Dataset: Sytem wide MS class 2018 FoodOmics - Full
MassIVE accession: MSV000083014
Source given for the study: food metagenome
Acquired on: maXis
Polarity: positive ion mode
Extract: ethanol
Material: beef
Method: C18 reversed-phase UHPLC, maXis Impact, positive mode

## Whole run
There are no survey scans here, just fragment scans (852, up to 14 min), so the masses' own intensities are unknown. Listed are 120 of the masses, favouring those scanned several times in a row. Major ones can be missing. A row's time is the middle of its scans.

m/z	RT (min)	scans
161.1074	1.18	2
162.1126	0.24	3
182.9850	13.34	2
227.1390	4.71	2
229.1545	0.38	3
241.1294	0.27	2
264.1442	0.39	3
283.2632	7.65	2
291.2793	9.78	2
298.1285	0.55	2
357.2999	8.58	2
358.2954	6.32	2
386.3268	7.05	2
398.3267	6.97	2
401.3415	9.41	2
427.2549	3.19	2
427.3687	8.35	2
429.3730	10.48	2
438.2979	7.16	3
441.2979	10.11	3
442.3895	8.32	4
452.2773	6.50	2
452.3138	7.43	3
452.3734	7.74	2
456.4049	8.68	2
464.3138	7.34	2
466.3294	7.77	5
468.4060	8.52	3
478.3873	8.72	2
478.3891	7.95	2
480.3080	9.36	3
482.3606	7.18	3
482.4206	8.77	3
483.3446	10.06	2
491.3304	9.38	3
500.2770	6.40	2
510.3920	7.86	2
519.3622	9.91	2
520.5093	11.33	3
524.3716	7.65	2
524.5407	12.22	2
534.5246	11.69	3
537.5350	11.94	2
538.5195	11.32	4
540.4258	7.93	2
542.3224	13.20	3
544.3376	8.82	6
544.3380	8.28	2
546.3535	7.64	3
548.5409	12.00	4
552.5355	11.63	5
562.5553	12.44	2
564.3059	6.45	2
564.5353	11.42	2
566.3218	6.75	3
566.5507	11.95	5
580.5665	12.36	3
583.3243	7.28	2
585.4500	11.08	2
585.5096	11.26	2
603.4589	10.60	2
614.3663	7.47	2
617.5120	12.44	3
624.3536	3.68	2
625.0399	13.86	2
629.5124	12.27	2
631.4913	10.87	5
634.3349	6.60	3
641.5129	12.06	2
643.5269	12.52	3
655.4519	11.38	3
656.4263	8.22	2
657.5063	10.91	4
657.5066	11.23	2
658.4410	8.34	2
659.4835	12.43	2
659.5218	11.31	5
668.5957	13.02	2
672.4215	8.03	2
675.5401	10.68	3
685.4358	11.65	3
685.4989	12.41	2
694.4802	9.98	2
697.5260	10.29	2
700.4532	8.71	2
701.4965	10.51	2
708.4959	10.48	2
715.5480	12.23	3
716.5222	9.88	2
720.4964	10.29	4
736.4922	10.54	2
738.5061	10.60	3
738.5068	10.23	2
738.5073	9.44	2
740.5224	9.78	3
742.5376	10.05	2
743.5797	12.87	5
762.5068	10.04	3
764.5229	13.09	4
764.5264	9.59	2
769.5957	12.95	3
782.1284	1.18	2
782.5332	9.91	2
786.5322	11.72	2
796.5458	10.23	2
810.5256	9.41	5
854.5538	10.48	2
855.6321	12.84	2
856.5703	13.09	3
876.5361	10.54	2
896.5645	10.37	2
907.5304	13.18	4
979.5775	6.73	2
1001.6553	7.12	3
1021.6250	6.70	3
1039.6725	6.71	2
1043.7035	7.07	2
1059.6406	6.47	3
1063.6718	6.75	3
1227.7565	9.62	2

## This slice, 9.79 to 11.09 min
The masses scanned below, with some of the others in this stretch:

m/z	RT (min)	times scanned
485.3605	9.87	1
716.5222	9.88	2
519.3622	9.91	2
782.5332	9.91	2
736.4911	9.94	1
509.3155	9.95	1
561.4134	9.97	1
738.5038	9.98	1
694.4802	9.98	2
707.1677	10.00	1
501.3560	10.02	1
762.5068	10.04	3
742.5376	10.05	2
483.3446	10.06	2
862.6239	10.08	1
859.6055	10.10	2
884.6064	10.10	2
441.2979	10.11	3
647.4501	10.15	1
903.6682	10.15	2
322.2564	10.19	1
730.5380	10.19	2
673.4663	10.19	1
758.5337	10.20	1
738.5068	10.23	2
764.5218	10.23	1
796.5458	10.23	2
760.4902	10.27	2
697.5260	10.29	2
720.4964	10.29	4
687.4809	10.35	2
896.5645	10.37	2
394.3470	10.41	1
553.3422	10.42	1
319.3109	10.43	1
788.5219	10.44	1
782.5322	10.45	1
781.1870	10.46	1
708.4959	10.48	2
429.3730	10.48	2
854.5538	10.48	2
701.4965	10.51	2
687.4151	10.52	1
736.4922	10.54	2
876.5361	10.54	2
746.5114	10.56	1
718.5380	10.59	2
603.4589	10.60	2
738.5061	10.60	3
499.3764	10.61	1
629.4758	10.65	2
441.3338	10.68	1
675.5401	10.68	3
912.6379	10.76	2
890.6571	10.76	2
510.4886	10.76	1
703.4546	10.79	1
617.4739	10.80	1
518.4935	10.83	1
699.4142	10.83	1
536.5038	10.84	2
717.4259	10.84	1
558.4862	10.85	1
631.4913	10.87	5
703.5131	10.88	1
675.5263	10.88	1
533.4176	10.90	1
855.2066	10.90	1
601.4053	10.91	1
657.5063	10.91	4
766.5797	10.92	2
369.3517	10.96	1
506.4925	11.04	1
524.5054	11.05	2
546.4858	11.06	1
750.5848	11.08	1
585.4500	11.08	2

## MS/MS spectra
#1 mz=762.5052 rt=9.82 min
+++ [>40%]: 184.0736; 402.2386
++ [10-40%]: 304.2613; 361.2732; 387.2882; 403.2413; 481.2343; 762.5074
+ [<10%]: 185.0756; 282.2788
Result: Ion formula probably C43H73NO8P+. A better scan would help confirm this.

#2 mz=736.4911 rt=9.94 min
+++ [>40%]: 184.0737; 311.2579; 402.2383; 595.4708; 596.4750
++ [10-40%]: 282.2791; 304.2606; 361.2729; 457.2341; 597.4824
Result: Ion formula probably C41H71NO8P+.

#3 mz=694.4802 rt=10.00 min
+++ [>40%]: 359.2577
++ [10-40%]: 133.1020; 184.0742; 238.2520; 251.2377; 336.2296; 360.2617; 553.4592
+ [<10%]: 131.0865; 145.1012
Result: Ion formula C39H69NO7P+; adduct and structure open.

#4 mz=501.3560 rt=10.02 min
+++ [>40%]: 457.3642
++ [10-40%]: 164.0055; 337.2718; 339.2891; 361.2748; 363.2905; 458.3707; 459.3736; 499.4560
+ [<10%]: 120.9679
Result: No confident match or formula.

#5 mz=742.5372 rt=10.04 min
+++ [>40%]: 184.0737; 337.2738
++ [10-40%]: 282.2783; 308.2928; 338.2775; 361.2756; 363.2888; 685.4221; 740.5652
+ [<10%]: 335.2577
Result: Likely formula C41H76NO8P ([M+H]+, ion C41H77NO8P+). Class: Glycerophospholipids.
Peak formulas, by exact mass: 361.2756 C23H37O3+ | 337.2738 C21H37O3+

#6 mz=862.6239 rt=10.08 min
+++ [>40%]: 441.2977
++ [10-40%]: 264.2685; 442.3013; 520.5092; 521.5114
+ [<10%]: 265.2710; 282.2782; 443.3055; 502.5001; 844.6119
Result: Ion formula C46H88NO13+; adduct and structure open.

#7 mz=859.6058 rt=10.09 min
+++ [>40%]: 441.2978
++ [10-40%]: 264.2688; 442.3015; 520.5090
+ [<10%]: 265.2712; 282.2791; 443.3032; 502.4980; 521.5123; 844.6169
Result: Ion formula probably C52H84NaO8+. Another ion of the same compound would help confirm this.
Peak formulas, by exact mass: 441.2978 C26H42NaO4+

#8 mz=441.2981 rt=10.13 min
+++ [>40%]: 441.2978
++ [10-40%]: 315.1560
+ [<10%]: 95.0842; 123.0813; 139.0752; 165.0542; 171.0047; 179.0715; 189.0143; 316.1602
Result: Ion formula C26H42NaO4+; adduct and structure open. A better scan would help confirm this.

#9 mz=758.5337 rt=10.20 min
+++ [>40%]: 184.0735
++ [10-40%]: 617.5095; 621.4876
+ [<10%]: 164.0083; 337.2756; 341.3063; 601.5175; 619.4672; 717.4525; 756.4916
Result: Ion formula probably C41H77NO9P+. Class: Glycerophospholipids.
Peak formulas, by exact mass: 621.4876 C34H70O7P+ | 617.5095 C39H70O3P+ | 341.3063 C21H41O3+ | 337.2756 C21H37O3+

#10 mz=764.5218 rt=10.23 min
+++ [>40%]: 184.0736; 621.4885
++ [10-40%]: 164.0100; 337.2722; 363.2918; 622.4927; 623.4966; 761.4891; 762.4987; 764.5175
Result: Ion formula probably C43H75NO8P+.

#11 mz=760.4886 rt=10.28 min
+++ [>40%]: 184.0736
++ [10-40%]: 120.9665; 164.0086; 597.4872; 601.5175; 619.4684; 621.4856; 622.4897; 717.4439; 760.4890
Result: Ion formula C41H72NNaO8P+; adduct and structure open. Class: Glycerophospholipids.
Peak formulas, by exact mass: 760.4890 precursor | 601.5175 C37H70NaO4+ | 164.0086 C2H8NNaO4P+

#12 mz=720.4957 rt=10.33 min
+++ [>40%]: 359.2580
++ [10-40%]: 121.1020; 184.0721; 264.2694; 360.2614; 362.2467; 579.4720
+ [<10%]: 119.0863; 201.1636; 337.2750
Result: Ion formula C41H71NO7P+; adduct and structure open.

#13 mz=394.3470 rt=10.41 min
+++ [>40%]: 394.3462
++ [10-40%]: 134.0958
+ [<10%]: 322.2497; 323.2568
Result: Ion formula probably C28H44N+. This spectrum alone may not be enough to confirm it.

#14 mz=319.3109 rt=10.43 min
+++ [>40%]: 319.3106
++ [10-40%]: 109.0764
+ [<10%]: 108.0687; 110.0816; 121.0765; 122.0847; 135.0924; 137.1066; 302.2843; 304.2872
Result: Ion formula C21H39N2+; adduct and structure open.
Peak formulas, by exact mass: 319.3106 precursor | 135.0924 C8H11N2+ | 122.0847 C7H10N2+• | 121.0765 C7H9N2+ | 109.0764 C6H9N2+ | 108.0687 C6H8N2+•

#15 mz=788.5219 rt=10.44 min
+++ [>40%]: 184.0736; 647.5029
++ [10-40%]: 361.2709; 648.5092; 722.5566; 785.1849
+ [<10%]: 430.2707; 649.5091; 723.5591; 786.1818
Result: The ion is best explained as C45H75NO8P+.

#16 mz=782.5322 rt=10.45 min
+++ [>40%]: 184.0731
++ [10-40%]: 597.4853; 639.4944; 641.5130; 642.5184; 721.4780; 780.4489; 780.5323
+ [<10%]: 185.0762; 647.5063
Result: Ion formula probably C43H77NO9P+.

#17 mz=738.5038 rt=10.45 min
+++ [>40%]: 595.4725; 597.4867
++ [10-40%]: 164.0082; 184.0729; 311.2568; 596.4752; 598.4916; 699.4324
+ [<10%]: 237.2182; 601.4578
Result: Ion formula C41H73NO8P+; adduct and structure open. Class: Glycerophospholipids.

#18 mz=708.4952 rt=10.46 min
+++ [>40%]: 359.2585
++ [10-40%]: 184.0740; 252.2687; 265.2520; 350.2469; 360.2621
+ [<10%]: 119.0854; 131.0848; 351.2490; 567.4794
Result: Ion formula C40H71NO7P+; adduct and structure open. Class: Glycerophospholipids.
Peak formulas, by exact mass: 567.4794 C38H63O3+ | 359.2585 C23H35O3+ | 350.2469 C17H37NO4P+ | 252.2687 C17H34N+ | 119.0854 C9H11+

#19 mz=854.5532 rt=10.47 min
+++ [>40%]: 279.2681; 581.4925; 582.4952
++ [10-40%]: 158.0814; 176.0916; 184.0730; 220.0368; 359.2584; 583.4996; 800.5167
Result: Small ions: 158.0814 C7H12NO3+.

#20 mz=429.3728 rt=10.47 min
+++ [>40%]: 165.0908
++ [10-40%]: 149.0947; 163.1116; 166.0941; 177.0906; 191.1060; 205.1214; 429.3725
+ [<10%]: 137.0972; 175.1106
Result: Ion formula C29H49O2+; adduct and structure open. Class: Prenol lipids. A better scan would help confirm this.
Candidates for C29H48O2 [M+H]+, with the chance of each: Cc1c(C)c2c(c(C)c1O)CCC(C)(C=CCC(C)CCCC(C)CCCC(C)C)O2: 0.23 | not listed: 0.77
Peak formulas, by exact mass: 429.3725 precursor | 165.0908 C10H13O2+ | 163.1116 C11H15O+ | 137.0972 C9H13O+

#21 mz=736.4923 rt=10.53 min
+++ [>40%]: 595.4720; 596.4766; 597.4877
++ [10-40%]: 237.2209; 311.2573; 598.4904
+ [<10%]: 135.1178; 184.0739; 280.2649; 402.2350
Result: Ion formula C41H71NO8P+; adduct and structure open.

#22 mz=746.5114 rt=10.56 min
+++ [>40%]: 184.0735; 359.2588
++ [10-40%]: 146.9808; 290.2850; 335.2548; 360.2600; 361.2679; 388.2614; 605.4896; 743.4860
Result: Ion formula C43H73NO7P+; adduct and structure open. Class: Glycerophospholipids.
Peak formulas, by exact mass: 388.2614 C20H39NO4P+ | 359.2588 C23H35O3+ | 290.2850 C20H36N+

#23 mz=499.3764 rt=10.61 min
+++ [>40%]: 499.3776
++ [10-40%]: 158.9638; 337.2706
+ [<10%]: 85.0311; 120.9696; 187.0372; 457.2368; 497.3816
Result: Likely formula C30H52O4 ([M+Na]+, ion C30H52NaO4+).

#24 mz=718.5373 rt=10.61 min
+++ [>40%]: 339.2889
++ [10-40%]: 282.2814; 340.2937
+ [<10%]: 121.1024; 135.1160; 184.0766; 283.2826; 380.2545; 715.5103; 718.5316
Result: Ion formula probably C39H77NO8P+. Another ion of the same compound would help confirm this.

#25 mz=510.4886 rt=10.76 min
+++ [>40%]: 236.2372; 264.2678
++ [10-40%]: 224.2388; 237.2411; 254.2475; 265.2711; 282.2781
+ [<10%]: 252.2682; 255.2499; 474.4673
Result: Ion formula C32H64NO3+; adduct and structure open. A better scan would help confirm this.

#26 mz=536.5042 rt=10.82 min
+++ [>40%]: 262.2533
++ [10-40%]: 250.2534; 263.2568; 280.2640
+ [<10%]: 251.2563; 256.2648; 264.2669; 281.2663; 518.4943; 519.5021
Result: A weak lead: Cer 34:2;O2, C34H65NO3, [M+H]+.
Peak formulas, by exact mass: 280.2640 C18H34NO+ | 262.2533 C18H32N+ | 250.2534 C17H32N+

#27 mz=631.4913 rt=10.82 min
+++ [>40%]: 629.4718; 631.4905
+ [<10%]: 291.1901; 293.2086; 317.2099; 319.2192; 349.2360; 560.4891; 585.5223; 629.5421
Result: Ion formula C37H68NaO6+; adduct and structure open. A better scan would help confirm this.

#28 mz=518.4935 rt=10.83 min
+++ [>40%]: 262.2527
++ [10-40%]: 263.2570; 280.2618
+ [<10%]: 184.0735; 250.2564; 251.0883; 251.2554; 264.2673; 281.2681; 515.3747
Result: Appears at about the same time as scan 26, and the two masses fit one molecule, C34H65NO3, as [M+H]+ there and [M+H-H2O]+ here. So this ion is probably C34H64NO2+.

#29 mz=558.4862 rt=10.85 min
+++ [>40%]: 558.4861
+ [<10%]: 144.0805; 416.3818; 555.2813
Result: Comes out with scan 26, and together they fit one molecule, C34H65NO3, as [M+H]+ there and [M+Na]+ here. The ion is then C34H65NNaO3+.

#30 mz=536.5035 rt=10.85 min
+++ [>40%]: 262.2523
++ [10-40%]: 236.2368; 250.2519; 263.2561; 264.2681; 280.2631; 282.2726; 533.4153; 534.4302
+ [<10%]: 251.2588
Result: Ion formula C34H66NO3+; adduct and structure open. A better scan would help confirm this.

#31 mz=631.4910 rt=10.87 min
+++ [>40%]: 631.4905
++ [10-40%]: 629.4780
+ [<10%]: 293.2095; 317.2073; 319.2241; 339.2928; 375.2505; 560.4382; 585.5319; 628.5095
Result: Ion formula C37H68NaO6+; adduct and structure open. A better scan would help confirm this.

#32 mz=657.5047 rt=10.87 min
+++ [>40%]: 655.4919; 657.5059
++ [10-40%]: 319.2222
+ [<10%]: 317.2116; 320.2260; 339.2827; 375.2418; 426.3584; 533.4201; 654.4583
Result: Ion formula probably C39H70NaO6+. A better scan would help confirm this.

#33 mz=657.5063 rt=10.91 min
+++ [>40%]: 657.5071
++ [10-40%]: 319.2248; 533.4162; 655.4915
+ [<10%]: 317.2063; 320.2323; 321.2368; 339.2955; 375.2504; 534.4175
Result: Ion formula C39H70NaO6+; adduct and structure open.

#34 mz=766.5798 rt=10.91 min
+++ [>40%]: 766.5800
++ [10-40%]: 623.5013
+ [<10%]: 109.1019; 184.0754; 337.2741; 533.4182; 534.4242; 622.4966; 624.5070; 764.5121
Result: Small ions: 109.1019 C8H13+.

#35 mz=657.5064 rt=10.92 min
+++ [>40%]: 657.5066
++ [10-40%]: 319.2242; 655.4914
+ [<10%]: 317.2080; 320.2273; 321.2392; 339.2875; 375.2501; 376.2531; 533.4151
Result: Ion formula probably C39H70NaO6+. A better scan would help confirm this.

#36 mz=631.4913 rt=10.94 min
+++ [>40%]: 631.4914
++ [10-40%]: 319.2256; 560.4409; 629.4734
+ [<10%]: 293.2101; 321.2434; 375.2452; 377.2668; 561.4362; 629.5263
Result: Ion formula probably C37H68NaO6+.

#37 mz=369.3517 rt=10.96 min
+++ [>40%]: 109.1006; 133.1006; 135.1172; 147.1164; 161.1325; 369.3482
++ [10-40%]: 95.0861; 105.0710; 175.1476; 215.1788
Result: Small ions: 135.1172 C10H15+, 95.0861 C7H11+.

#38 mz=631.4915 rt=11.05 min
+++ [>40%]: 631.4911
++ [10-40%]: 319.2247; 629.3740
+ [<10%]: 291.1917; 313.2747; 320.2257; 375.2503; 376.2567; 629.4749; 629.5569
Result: Ion formula C37H68NaO6+; adduct and structure open.

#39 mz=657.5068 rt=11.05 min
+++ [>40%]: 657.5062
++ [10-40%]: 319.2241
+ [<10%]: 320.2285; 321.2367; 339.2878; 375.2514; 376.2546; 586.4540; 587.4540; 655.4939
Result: Ion formula probably C39H70NaO6+. A better scan would help confirm this.

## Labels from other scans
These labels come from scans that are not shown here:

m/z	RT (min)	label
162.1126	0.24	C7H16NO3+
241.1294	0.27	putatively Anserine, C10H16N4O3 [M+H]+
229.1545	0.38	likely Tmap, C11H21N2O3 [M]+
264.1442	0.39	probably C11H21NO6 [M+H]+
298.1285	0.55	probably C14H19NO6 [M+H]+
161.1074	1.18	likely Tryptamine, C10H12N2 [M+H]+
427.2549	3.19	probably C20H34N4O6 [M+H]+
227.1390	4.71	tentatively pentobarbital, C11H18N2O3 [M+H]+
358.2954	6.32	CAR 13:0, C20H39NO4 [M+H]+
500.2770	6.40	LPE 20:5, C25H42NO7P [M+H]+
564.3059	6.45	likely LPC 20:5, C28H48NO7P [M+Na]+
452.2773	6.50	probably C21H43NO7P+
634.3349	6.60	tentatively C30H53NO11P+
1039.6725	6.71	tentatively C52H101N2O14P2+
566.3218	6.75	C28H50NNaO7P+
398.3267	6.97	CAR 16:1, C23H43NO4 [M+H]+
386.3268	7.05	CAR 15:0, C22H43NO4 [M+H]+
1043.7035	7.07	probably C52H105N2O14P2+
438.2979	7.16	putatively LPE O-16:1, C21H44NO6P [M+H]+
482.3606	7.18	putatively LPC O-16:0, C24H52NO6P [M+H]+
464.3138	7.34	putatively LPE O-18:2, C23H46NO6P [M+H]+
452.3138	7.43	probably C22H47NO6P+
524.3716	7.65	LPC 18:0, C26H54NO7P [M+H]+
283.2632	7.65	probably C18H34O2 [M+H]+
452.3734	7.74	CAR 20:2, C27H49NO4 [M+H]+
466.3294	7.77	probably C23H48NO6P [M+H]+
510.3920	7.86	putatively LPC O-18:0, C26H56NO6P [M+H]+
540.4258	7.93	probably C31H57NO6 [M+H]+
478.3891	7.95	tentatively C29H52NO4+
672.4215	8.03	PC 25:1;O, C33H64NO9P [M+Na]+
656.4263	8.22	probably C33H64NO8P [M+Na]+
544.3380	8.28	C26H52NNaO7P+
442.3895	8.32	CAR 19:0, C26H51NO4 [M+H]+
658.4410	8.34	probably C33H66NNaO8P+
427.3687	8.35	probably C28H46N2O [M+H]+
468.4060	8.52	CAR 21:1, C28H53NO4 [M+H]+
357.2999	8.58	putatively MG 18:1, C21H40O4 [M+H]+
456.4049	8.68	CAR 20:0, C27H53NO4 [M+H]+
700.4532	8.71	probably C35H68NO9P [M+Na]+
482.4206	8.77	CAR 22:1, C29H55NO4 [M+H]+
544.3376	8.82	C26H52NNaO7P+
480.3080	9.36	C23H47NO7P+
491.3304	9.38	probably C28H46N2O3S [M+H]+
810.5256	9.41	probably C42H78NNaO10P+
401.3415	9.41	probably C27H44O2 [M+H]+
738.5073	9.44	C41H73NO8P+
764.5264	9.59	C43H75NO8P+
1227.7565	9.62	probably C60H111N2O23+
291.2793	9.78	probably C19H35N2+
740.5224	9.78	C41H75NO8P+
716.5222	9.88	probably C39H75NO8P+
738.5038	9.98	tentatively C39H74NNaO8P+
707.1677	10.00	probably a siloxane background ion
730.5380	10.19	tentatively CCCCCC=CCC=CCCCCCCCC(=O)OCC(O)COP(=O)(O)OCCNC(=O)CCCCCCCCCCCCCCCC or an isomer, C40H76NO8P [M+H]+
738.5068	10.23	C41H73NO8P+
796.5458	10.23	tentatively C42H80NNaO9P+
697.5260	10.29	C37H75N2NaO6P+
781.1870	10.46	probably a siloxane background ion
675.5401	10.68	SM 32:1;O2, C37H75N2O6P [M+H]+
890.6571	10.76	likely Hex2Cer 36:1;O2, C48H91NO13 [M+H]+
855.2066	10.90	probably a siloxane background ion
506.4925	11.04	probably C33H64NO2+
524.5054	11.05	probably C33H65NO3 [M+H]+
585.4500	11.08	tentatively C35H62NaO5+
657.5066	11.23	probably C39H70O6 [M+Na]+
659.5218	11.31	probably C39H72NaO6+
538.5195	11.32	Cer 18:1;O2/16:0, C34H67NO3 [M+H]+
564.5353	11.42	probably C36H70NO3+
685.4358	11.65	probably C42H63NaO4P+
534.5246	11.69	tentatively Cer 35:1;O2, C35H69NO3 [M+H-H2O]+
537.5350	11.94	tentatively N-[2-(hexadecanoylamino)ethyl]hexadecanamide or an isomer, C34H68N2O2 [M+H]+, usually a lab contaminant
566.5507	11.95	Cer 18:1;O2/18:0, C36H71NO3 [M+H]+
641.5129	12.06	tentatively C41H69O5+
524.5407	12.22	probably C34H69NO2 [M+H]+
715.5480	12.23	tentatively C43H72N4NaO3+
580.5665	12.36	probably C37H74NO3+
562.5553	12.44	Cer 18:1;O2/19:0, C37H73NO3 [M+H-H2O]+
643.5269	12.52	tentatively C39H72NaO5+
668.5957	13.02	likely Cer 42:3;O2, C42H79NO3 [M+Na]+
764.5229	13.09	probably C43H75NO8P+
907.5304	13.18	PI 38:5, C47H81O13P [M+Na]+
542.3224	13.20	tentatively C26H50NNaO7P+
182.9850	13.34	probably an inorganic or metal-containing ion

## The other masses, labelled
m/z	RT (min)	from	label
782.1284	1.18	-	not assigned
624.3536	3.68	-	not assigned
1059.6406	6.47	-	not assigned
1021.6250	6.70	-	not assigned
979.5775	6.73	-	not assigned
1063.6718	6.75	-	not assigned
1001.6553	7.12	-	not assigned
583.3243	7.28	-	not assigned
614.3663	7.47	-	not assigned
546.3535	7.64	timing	probably [M+Na]+ of the molecule that gives 524.3716 (LPC 18:0)
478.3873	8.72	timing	probably [M+Na]+ of the molecule that gives 456.4049 (CAR 20:0)
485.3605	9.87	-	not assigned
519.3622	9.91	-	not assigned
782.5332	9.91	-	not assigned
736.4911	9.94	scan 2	tentatively C41H71NO8P+
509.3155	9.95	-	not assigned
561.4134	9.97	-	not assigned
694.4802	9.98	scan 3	probably C39H69NO7P+
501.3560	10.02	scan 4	not assigned
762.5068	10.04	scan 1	tentatively C43H73NO8P+
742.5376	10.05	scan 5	probably C41H76NO8P [M+H]+
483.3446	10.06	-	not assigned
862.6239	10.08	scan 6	probably C46H88NO13+
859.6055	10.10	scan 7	tentatively C52H84NaO8+
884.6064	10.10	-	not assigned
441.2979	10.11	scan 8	probably C26H42NaO4+
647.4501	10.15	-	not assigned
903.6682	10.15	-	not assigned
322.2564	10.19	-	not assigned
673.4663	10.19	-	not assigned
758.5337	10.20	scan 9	tentatively C41H77NO9P+
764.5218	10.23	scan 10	tentatively C43H75NO8P+
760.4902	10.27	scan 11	C41H72NNaO8P+
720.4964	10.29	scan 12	probably C41H71NO7P+
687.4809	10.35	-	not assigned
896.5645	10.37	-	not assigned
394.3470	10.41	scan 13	tentatively C28H44N+
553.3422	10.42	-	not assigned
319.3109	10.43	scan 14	C21H39N2+
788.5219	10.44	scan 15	C45H75NO8P+
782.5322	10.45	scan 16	tentatively C43H77NO9P+
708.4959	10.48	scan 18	C40H71NO7P+
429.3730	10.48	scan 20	probably C29H49O2+
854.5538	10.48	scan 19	not assigned
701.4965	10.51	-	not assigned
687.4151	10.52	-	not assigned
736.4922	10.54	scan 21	probably C41H71NO8P+
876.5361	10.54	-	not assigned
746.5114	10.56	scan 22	C43H73NO7P+
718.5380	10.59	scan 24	tentatively C39H77NO8P+
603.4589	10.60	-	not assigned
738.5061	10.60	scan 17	C41H73NO8P+
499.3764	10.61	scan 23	probably C30H52O4 [M+Na]+
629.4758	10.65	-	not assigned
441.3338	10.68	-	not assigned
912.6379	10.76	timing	probably [M+Na]+ of the molecule that gives 890.6571 (likely Hex2Cer 36:1;O2)
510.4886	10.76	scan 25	probably C32H64NO3+
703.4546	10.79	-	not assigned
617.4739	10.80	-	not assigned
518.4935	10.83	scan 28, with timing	probably [M+H-H2O]+ of the molecule that gives 536.5038 (tentatively Cer 34:2;O2)
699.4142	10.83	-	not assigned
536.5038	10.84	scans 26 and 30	tentatively Cer 34:2;O2, C34H65NO3 [M+H]+
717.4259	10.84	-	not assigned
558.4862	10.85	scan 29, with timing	probably [M+Na]+ of the molecule that gives 536.5038 (tentatively Cer 34:2;O2)
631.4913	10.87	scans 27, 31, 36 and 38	probably C37H68NaO6+
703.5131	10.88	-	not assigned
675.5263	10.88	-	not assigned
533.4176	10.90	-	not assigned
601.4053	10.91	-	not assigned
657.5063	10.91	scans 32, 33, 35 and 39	tentatively C39H70NaO6+
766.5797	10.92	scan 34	not assigned
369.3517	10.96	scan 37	not assigned
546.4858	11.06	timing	probably [M+Na]+ of the molecule that gives 524.5054 (C33H65NO3)
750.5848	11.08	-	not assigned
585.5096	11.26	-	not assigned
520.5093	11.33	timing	probably [M+H-H2O]+ of the molecule that gives 538.5195 (Cer 18:1;O2/16:0)
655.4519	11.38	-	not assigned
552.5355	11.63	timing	probably [M+H]+ of the molecule that gives 534.5246 (tentatively Cer 35:1;O2)
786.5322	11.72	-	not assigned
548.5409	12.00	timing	probably [M+H-H2O]+ of the molecule that gives 566.5507 (Cer 18:1;O2/18:0)
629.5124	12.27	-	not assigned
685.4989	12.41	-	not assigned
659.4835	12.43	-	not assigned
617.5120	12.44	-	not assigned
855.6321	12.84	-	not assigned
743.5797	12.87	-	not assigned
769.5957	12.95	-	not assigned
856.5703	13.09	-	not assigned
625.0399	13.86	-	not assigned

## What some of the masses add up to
- At 7.65 min, 2 masses probably come from one molecule, LPC 18:0 (C26H54NO7P): 524.3716 [M+H]+ and 546.3535 [M+Na]+.
- At 8.68 min, 2 masses probably come from one molecule, CAR 20:0 (C27H53NO4): 456.4049 [M+H]+ and 478.3873 [M+Na]+.
- At 10.76 min, 2 masses probably come from one molecule, likely Hex2Cer 36:1;O2 (C48H91NO13): 890.6571 [M+H]+ and 912.6379 [M+Na]+.
- At 10.84 min, 3 masses probably come from one molecule, tentatively Cer 34:2;O2 (C34H65NO3): 536.5038 [M+H]+, 558.4862 [M+Na]+ and 518.4935 [M+H-H2O]+.
- At 11.05 min, 2 masses probably come from one molecule, C33H65NO3: 524.5054 [M+H]+ and 546.4858 [M+Na]+.
- At 11.32 min, 2 masses probably come from one molecule, Cer 18:1;O2/16:0 (C34H67NO3): 538.5195 [M+H]+ and 520.5093 [M+H-H2O]+.
- At 11.69 min, 2 masses probably come from one molecule, tentatively Cer 35:1;O2 (C35H69NO3): 534.5246 [M+H-H2O]+ and 552.5355 [M+H]+.
- At 11.95 min, 2 masses probably come from one molecule, Cer 18:1;O2/18:0 (C36H71NO3): 566.5507 [M+H]+ and 548.5409 [M+H-H2O]+.